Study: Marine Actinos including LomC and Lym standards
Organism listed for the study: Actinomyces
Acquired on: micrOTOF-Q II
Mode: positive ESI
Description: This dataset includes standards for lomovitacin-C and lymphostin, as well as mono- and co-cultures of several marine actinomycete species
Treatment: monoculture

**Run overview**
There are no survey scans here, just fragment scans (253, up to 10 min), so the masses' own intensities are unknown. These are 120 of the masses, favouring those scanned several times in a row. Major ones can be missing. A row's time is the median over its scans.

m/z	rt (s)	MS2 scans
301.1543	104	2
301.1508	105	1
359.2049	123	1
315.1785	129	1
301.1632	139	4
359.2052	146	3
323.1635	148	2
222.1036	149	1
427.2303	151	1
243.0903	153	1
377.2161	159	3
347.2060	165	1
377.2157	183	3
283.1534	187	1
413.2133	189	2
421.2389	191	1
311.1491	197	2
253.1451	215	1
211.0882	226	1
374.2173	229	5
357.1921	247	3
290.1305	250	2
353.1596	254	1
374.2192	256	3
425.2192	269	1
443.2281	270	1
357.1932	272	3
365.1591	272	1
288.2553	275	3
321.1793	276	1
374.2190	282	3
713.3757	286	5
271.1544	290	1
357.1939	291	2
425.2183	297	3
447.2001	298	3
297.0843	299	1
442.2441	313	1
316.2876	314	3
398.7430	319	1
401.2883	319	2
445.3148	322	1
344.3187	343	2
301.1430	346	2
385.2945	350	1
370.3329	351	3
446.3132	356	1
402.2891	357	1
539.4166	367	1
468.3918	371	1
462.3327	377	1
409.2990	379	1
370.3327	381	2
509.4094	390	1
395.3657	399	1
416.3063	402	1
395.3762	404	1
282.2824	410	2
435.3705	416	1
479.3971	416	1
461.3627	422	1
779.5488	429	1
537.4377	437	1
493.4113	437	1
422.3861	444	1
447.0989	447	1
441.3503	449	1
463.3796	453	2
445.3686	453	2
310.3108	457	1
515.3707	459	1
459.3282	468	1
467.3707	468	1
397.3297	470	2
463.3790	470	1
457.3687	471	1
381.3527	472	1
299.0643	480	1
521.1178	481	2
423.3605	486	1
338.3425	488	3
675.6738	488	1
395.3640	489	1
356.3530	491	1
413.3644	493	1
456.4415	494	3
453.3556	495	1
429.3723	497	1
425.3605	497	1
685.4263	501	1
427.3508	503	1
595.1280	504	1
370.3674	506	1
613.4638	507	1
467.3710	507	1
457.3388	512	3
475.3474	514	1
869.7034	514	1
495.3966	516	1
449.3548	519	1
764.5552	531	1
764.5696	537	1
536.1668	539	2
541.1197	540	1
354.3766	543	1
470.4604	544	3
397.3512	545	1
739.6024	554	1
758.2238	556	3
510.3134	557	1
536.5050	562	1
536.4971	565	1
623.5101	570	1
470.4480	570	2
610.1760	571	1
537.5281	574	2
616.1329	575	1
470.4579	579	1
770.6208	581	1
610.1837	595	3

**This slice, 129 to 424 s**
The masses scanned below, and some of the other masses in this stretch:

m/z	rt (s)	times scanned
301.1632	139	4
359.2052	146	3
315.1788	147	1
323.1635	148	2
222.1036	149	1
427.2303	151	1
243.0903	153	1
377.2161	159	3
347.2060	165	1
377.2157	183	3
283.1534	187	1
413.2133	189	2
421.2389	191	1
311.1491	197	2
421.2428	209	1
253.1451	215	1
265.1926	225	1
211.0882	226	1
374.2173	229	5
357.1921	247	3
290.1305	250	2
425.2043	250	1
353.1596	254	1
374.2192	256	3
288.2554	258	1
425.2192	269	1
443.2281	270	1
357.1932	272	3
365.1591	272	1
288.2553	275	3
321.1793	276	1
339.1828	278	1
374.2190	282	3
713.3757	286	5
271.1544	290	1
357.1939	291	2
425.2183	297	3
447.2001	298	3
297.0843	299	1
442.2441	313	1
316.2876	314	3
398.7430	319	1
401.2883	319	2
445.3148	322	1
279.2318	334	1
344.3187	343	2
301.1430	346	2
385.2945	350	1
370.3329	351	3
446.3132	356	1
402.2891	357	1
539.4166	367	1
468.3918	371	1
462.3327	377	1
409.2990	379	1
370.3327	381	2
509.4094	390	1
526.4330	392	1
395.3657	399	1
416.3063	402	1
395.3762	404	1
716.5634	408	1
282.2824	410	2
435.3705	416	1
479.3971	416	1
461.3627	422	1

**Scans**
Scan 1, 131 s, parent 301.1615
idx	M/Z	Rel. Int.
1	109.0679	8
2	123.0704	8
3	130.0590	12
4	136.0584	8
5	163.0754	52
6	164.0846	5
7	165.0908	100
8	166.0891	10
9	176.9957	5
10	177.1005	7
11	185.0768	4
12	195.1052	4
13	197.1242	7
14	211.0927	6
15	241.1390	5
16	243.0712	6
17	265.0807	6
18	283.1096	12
Ion C11H21N6O4+, likely [M+H]+ of C11H20N6O4; structure open. This scan alone may not settle the call.
Ranked candidates: COCNc1nc(N(CO)COC)nc(N(CO)COC)n1 as [M+H-H2O]+, p=13% | COCNc1nc(NC(C)=O)nc(N(COC)COC)n1 as [M+H]+, p=5% | COCN(CO)c1nc(NCO)nc(N(COC)COC)n1 as [M+H-H2O]+, p=5% | COCNc1nc(N(C)COC)nc(N(C=O)COC)n1 as [M+H]+, p=3% | something else, p=74%
Peak formulas, by exact mass: 241.1390 C9H17N6O2+ (C2H4O2 lost) | 211.0927 C7H11N6O2+ (C4H10O2 lost) | 197.1242 C5H17N4O4+ (C6H4N2 lost)

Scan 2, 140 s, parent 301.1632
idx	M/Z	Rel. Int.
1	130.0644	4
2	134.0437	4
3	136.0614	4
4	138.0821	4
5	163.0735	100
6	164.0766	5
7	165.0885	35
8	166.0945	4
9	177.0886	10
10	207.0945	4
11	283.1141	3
Ion C11H21N6O4+, likely [M+H]+ of C11H20N6O4; structure open. This scan alone may not settle the call.
Ranked candidates: COCNc1nc(N(CO)COC)nc(N(CO)COC)n1 as [M+H-H2O]+, p=15% | COCNc1nc(NC(C)=O)nc(N(COC)COC)n1 as [M+H]+, p=6% | COCN(CO)c1nc(NCO)nc(N(COC)COC)n1 as [M+H-H2O]+, p=5% | COCNc1nc(N(C)COC)nc(N(C=O)COC)n1 as [M+H]+, p=3% | something else, p=71%
Peak formulas, by exact mass: 177.0886 C6H13N2O4+ (C5H8N4 lost) | 163.0735 C6H7N6+

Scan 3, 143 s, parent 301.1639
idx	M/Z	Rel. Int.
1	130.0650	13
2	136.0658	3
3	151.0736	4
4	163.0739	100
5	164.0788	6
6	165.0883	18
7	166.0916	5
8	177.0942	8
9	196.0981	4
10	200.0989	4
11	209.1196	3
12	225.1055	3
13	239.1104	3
Ion C11H21N6O4+, likely [M+H]+ of C11H20N6O4; structure open.
Ranked candidates: COCNc1nc(N(CO)COC)nc(N(CO)COC)n1 as [M+H-H2O]+, p=18% | COCNc1nc(NC(C)=O)nc(N(COC)COC)n1 as [M+H]+, p=7% | COCN(CO)c1nc(NCO)nc(N(COC)COC)n1 as [M+H-H2O]+, p=6% | COCNc1nc(N(C)COC)nc(N(C=O)COC)n1 as [M+H]+, p=4% | something else, p=65%

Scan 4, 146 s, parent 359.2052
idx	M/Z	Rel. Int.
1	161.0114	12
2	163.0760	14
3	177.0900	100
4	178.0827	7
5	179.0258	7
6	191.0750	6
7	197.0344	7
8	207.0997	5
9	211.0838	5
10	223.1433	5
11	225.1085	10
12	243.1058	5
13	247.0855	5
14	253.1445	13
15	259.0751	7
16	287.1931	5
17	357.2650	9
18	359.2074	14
Tentatively COCN(CO)c1nc(N(COC)COC)nc(N(COC)COC)n1 or a related isomer (C14H28N6O6, [M+H-H2O]+). This scan alone may not settle the call.
Ranked candidates for C14H28N6O6 [M+H-H2O]+: COCN(CO)c1nc(N(COC)COC)nc(N(COC)COC)n1, p=27% | something else, p=73%
Peak formulas, by exact mass: 359.2074 precursor | 225.1085 C8H13N6O2+ (C6H14O3 lost) | 223.1433 C12H19N2O2+ (C2H8N4O3 lost) | 211.0838 C8H11N4O3+ (C6H16N2O2 lost) | 178.0827 C5H12N3O4+ (C9H15N3O lost) | 163.0760 C10H11O2+ (C4H16N6O3 lost)

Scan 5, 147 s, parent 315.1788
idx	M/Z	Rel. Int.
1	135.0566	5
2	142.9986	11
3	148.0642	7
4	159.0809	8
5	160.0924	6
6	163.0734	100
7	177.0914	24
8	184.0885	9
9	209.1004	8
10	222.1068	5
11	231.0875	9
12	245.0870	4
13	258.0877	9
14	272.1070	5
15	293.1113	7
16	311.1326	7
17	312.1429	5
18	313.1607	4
Ion formula probably C12H23N6O4+. This ion alone may not settle the call.
Peak formulas, by exact mass: 184.0885 C11H10N3+ | 135.0566 C7H7N2O+ (C5H16N4O3 lost)

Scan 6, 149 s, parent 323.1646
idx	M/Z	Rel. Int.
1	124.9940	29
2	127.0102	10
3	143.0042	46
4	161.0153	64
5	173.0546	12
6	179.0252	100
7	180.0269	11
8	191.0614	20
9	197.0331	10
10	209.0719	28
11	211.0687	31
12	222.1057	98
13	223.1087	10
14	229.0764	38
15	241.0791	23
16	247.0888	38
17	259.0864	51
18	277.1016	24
Tentative formulas, best first: C13H27N2O5S+, score 0.13. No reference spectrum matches.

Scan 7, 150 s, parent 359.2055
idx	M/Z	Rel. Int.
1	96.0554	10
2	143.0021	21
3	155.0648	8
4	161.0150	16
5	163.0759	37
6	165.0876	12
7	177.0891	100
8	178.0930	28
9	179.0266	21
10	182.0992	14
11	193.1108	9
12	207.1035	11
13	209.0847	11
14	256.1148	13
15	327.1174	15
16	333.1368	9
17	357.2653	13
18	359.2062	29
Tentatively COCN(CO)c1nc(N(COC)COC)nc(N(COC)COC)n1 or a related isomer (C14H28N6O6, [M+H-H2O]+). This scan alone may not settle the call.
Ranked candidates for C14H28N6O6 [M+H-H2O]+: COCN(CO)c1nc(N(COC)COC)nc(N(COC)COC)n1, p=27% | something else, p=73%
Peak formulas, by exact mass: 359.2062 precursor | 163.0759 C10H11O2+ (C4H16N6O3 lost) | 96.0554 C4H6N3+

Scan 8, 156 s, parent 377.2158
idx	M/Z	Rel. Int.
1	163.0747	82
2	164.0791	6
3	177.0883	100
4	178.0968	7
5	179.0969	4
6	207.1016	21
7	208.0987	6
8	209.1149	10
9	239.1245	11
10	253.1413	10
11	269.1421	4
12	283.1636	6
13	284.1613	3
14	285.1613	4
Likely COCN(CO)c1nc(N(COC)COC)nc(N(COC)COC)n1 (C14H28N6O6, [M+H]+). Class: Organonitrogen compounds.
Ranked candidates for C14H28N6O6 [M+H]+: COCN(CO)c1nc(N(COC)COC)nc(N(COC)COC)n1, p=85% | COCN(COC)c1nc(N(COC)COC)nc(N(COC)OC)n1, p=3% | something else, p=12%
Peak formulas, by exact mass: 283.1636 C9H23N4O6+ (C5H6N2 lost) | 253.1413 C9H21N2O6+ (C5H8N4 lost) | 239.1245 C8H19N2O6+ (C6H10N4 lost) | 209.1149 C7H17N2O5+ (C7H12N4O lost) | 208.0987 C11H14NO3+ | 178.0968 C9H12N3O+

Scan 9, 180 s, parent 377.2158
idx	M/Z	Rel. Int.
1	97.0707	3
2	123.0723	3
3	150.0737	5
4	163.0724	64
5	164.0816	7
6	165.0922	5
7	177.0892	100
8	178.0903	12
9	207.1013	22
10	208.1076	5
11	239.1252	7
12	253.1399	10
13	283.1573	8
Likely COCN(CO)c1nc(N(COC)COC)nc(N(COC)COC)n1 (C14H28N6O6, [M+H]+).
Ranked candidates for C14H28N6O6 [M+H]+: COCN(CO)c1nc(N(COC)COC)nc(N(COC)COC)n1, p=77% | COCN(COC)c1nc(N(COC)COC)nc(N(COC)OC)n1, p=5% | something else, p=18%
Peak formulas, by exact mass: 253.1399 C9H21N2O6+ (C5H8N4 lost) | 239.1252 C8H19N2O6+ (C6H10N4 lost) | 165.0922 C10H13O2+ | 164.0816 C8H10N3O+

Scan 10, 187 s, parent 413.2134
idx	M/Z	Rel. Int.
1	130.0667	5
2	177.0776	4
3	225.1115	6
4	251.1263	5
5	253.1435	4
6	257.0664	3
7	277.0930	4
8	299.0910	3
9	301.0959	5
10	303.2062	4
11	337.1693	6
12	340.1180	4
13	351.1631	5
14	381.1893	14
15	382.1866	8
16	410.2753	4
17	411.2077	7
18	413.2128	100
Likely Hexa(methoxymethyl)melamine, COCN(COC)c1nc(N(COC)COC)nc(N(COC)COC)n1 (C15H30N6O6, [M+Na]+). This ion alone may not settle the call.
Peak formulas, by exact mass: 381.1893 C14H26N6NaO5+ (CH4O lost) | 351.1631 C14H24N4NaO5+ (CH6N2O lost) | 303.2062 C13H27N4O4+ (C2H3N2NaO2 lost) | 130.0667 C9H8N+

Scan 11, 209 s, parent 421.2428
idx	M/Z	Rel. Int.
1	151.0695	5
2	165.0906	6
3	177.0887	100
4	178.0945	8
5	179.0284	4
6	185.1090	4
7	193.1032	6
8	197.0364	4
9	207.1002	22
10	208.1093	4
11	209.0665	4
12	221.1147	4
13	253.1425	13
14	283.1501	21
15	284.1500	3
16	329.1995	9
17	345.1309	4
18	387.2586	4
Likely COCOCN(COC)c1nc(N(COC)COC)nc(N(COC)COC)n1 (C16H32N6O7, [M+H]+).
Ranked candidates for C16H32N6O7 [M+H]+: COCOCN(COC)c1nc(N(COC)COC)nc(N(COC)COC)n1, p=72% | something else, p=28%
Peak formulas, by exact mass: 329.1995 C11H29N4O7+ (C5H4N2 lost) | 283.1501 C10H23N2O7+ (C6H10N4 lost) | 165.0906 C10H13O2+

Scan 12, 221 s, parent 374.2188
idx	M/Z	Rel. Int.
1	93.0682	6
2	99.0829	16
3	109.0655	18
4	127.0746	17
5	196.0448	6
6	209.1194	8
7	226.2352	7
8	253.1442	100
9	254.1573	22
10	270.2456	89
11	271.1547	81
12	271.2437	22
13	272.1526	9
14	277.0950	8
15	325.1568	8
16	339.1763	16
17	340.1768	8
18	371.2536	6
Ion formula probably C18H32NO7+.
Peak formulas, by exact mass: 340.1768 C17H26NO6+ | 272.1526 C13H22NO5+ (C5H10O2 lost) | 271.1547 C14H23O5+ (C4H9NO2 lost) | 254.1573 C10H24NO6+ (C8H8O lost) | 253.1442 C14H21O4+ (C4H11NO3 lost) | 209.1194 C12H17O3+ (C6H15NO4 lost) | 196.0448 C5H10NO7+ (C13H22 lost) | 127.0746 C7H11O2+ | 109.0655 C7H9O+ | 93.0682 C7H9+

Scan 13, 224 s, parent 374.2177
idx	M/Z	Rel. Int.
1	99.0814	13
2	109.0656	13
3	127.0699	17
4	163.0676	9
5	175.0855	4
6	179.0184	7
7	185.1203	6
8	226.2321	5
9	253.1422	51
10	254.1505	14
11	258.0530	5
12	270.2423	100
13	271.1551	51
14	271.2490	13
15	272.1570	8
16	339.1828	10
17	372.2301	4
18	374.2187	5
Ion formula probably C18H32NO7+.
Peak formulas, by exact mass: 374.2187 precursor | 339.1828 C18H27O6+ (H2O + NH3 lost) | 271.1551 C14H23O5+ (C4H9NO2 lost) | 253.1422 C14H21O4+ (C4H11NO3 lost) | 179.0184 C5H7O7+ (C13H25N lost) | 109.0656 C7H9O+ | 99.0814 C6H11O+

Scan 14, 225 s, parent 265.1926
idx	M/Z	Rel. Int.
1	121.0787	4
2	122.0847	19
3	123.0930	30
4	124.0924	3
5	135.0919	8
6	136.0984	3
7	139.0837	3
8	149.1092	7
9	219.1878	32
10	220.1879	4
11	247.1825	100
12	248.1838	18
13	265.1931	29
Ion formula C15H25N2O2+; adduct and structure open.
Peak formulas, by exact mass: 265.1931 precursor | 247.1825 C15H23N2O+ (H2O lost) | 219.1878 C14H23N2+ (CH2O2 lost) | 149.1092 C9H13N2+ (C6H12O2 lost) | 135.0919 C8H11N2+ (C7H14O2 lost) | 123.0930 C7H11N2+ (C8H14O2 lost)

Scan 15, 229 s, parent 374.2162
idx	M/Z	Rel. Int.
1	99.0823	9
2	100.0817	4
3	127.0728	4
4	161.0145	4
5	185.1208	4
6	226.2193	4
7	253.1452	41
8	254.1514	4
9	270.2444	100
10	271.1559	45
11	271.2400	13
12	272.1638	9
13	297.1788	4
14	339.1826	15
Ion formula probably C18H32NO7+.
Peak formulas, by exact mass: 339.1826 C18H27O6+ (H2O + NH3 lost) | 272.1638 C17H22NO2+ | 271.1559 C14H23O5+ (C4H9NO2 lost) | 253.1452 C14H21O4+ (C4H11NO3 lost) | 226.2193 C14H28NO+ (C4H4O6 lost) | 99.0823 C6H11O+

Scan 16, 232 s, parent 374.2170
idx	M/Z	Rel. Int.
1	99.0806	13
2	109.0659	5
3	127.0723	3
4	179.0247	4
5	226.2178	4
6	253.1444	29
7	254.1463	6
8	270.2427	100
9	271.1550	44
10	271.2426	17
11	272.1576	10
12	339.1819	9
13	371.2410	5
Ion formula probably C18H32NO7+.
Peak formulas, by exact mass: 339.1819 C18H27O6+ (H2O + NH3 lost) | 271.1550 C14H23O5+ (C4H9NO2 lost) | 253.1444 C14H21O4+ (C4H11NO3 lost) | 109.0659 C7H9O+ | 99.0806 C6H11O+

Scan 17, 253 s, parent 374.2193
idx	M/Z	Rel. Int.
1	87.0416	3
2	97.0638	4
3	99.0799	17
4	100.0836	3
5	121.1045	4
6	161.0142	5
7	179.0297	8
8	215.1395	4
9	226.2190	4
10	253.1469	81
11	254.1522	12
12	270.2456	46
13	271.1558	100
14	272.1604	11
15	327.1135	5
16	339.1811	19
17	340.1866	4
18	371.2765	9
Ion formula probably C18H32NO7+.
Peak formulas, by exact mass: 339.1811 C18H27O6+ (H2O + NH3 lost) | 271.1558 C14H23O5+ (C4H9NO2 lost) | 99.0799 C6H11O+

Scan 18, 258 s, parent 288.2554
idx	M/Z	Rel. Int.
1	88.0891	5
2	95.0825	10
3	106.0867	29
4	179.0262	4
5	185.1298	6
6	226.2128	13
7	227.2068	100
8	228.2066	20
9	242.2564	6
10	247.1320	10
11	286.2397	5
Ion formula probably C16H34NO3+. This scan alone may not settle the call. Much of the strong signal is not assigned to this ion.

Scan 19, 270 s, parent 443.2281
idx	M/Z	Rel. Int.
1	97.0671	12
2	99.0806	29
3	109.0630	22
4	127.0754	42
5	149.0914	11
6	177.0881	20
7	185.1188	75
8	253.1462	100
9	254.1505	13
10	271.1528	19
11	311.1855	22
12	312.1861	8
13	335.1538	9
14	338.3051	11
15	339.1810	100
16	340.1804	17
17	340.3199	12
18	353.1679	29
Neutral losses: C5H8O4 to 311.1855. Formula: undetermined. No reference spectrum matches.

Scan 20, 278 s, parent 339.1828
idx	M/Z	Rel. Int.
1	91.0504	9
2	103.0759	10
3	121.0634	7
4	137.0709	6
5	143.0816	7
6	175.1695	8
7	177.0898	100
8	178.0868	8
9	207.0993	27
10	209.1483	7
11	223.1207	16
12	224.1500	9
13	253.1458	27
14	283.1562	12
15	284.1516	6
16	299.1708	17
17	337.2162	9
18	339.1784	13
Tentative formulas, best first: C19H23N4O2+, score 0.15. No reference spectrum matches.

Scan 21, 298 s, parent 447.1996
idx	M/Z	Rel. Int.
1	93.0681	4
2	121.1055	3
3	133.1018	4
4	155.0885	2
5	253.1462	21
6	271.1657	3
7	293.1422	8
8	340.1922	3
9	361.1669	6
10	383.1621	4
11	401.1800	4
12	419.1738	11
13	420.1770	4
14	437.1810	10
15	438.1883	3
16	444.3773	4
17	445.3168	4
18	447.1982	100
Neutral losses: C6H8O6 to 271.1657. Formula: undetermined. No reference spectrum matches.

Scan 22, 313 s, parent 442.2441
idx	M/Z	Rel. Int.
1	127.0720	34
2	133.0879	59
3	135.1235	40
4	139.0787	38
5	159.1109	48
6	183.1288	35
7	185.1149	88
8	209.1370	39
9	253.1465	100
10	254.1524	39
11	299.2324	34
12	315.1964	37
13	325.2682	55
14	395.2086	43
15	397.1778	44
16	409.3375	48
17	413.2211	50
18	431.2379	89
Formula: undetermined. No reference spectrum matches.

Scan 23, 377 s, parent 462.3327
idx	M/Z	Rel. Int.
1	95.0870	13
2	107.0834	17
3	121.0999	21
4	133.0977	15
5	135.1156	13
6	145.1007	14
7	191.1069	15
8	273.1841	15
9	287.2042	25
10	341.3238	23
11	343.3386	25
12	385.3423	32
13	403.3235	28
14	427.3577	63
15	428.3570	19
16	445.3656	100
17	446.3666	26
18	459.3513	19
Small ions: 95.0870 C7H11+. Formula: undetermined. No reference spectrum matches.

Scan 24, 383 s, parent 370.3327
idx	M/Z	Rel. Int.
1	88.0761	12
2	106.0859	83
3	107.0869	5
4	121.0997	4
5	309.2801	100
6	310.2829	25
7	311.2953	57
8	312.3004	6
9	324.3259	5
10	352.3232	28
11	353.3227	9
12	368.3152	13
A weak lead: FA 18:1 amide of diethanolamine, C22H43NO3, [M+H]+.
Peak formulas, by exact mass: 352.3232 C22H42NO2+ (H2O lost) | 324.3259 C21H42NO+ (CH2O2 lost) | 311.2953 C20H39O2+ (C2H5NO lost) | 309.2801 C20H37O2+ (C2H7NO lost) | 106.0859 C4H12NO2+ | 88.0761 C4H10NO+

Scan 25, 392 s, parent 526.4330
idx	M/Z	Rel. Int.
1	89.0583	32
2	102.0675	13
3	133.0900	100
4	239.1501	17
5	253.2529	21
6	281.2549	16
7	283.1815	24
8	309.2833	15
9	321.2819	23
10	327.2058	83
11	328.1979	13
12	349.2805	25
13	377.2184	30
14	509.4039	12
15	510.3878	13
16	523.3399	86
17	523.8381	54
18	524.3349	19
Neutral losses: NH3 to 509.4039. Small ions: 89.0583 C4H9O2+. Formula: undetermined. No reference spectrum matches.

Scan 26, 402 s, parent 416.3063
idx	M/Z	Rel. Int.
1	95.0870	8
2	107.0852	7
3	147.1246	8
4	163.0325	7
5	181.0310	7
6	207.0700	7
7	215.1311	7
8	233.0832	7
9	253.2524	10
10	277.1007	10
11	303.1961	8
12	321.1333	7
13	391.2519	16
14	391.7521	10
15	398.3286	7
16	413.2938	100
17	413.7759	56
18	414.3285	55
Small ions: 147.1246 C5H15N4O+, 95.0870 C7H11+. Formula: undetermined. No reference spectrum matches.

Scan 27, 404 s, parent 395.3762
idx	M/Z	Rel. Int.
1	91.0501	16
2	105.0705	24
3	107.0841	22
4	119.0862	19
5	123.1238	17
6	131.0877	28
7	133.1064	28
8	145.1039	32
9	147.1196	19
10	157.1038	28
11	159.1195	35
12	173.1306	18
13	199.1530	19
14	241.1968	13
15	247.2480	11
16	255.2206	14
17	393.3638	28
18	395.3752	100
Small ions: 119.0862 C9H11+. Formula: undetermined. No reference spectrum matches.

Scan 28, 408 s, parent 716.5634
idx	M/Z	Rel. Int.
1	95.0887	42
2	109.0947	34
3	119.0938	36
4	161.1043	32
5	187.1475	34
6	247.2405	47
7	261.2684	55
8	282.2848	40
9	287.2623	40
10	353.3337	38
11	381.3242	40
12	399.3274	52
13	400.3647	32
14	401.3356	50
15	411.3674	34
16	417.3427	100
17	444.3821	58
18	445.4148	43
Formula: undetermined. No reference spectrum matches.

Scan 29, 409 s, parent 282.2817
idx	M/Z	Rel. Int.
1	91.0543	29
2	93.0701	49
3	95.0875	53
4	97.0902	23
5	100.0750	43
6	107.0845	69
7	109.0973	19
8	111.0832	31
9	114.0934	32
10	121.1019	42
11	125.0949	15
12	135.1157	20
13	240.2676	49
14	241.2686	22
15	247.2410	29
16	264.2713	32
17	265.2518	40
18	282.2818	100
Ion formula probably C18H36NO+.
Peak formulas, by exact mass: 282.2818 precursor | 265.2518 C18H33O+ (NH3 lost) | 264.2713 C18H34N+ (H2O lost) | 247.2410 C18H31+ (H2O + NH3 lost) | 240.2676 C16H34N+ (C2H2O lost) | 135.1157 C10H15+ | 125.0949 C8H13O+ (C10H23N lost) | 121.1019 C9H13+ | 107.0845 C8H11+ | 100.0750 C5H10NO+ (C13H26 lost) | 95.0875 C7H11+ (C11H25NO lost) | 93.0701 C7H9+ | 91.0543 C7H7+

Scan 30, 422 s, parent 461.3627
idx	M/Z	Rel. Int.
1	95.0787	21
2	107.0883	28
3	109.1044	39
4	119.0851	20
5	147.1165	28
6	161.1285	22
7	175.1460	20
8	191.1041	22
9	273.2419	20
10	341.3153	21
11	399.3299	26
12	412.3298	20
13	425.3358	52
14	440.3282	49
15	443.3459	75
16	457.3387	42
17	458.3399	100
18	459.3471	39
Ion formula probably C29H49O4+. This scan alone may not settle the call.

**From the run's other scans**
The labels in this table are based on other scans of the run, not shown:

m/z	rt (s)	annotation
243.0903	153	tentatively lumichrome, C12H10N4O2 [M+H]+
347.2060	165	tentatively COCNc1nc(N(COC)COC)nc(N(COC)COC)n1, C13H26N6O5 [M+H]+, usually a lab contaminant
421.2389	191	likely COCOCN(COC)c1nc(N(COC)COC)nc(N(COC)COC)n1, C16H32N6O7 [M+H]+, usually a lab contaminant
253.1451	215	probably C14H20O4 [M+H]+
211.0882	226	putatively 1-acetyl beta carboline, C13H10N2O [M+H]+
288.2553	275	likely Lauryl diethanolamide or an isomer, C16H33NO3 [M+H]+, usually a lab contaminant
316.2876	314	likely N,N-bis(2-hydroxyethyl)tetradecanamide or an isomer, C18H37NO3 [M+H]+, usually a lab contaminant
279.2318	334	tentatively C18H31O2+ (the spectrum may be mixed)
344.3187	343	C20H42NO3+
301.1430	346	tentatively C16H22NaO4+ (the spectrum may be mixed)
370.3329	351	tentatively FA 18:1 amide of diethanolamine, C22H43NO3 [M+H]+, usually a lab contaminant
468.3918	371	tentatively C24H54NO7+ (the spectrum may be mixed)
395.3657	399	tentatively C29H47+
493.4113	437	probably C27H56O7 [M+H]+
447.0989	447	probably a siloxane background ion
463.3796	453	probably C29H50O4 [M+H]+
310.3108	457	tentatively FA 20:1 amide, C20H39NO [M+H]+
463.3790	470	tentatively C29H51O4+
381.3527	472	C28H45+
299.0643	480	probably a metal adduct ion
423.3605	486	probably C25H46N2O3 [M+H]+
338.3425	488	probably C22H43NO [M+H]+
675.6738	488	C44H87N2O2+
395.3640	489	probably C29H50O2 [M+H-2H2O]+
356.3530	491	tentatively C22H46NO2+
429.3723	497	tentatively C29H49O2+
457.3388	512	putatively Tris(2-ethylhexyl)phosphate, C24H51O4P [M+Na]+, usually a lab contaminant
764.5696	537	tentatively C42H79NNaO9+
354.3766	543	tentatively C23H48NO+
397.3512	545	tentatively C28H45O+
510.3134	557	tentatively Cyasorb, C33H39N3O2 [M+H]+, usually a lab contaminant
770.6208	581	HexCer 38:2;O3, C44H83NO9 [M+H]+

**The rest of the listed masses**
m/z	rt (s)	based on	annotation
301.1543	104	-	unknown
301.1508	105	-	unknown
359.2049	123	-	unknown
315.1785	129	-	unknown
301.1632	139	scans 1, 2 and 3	probably C11H20N6O4 [M+H]+
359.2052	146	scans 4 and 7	tentatively COCN(CO)c1nc(N(COC)COC)nc(N(COC)COC)n1 or an isomer, C14H28N6O6 [M+H-H2O]+, usually a lab contaminant
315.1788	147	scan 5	tentatively C12H23N6O4+
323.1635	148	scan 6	unknown
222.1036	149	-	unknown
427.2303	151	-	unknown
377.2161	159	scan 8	likely COCN(CO)c1nc(N(COC)COC)nc(N(COC)COC)n1, C14H28N6O6 [M+H]+, usually a lab contaminant
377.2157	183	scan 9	likely COCN(CO)c1nc(N(COC)COC)nc(N(COC)COC)n1, C14H28N6O6 [M+H]+, usually a lab contaminant
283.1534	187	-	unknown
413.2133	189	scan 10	likely Hexa(methoxymethyl)melamine, C15H30N6O6 [M+Na]+, usually a lab contaminant
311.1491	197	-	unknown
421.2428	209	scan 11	likely COCOCN(COC)c1nc(N(COC)COC)nc(N(COC)COC)n1, C16H32N6O7 [M+H]+, usually a lab contaminant
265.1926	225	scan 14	C15H25N2O2+
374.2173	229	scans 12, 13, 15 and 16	tentatively C18H32NO7+
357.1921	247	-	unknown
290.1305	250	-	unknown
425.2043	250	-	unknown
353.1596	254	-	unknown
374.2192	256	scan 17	tentatively C18H32NO7+
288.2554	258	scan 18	tentatively C16H34NO3+ (the spectrum may be mixed)
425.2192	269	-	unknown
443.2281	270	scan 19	unknown
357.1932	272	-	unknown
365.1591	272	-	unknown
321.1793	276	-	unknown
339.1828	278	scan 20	unknown
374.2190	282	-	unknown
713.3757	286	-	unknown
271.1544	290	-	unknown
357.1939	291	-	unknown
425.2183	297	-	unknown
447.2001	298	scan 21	unknown
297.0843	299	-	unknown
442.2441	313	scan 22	unknown
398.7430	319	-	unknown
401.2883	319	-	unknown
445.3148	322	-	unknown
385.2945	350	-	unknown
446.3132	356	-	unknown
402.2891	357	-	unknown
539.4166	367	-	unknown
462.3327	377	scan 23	unknown
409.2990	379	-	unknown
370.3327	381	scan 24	tentatively FA 18:1 amide of diethanolamine, C22H43NO3 [M+H]+, usually a lab contaminant
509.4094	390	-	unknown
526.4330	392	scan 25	unknown
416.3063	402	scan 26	unknown
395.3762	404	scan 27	unknown
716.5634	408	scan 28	unknown
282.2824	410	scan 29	tentatively C18H36NO+
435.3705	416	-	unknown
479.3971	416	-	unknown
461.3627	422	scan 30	tentatively C29H49O4+
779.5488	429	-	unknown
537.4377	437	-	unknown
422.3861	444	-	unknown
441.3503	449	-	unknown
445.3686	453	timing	probably [M+H-H2O]+ of the molecule that gives 463.3796 (C29H50O4)
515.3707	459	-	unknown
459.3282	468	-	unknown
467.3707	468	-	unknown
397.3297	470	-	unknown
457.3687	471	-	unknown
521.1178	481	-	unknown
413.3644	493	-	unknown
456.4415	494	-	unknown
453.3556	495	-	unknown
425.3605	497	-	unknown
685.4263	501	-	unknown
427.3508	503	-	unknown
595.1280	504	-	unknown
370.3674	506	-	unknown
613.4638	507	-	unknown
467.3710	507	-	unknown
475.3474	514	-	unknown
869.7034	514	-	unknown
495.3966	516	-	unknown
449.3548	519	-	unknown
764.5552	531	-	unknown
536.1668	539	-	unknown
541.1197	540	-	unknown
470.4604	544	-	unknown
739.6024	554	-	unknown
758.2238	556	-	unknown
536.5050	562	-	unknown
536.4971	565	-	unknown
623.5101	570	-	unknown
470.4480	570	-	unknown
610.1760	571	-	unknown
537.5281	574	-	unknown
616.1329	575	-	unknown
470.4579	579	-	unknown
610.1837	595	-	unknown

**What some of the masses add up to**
- At 453 s, 2 masses probably come from one molecule, C29H50O4: 463.3796 [M+H]+ and 445.3686 [M+H-H2O]+.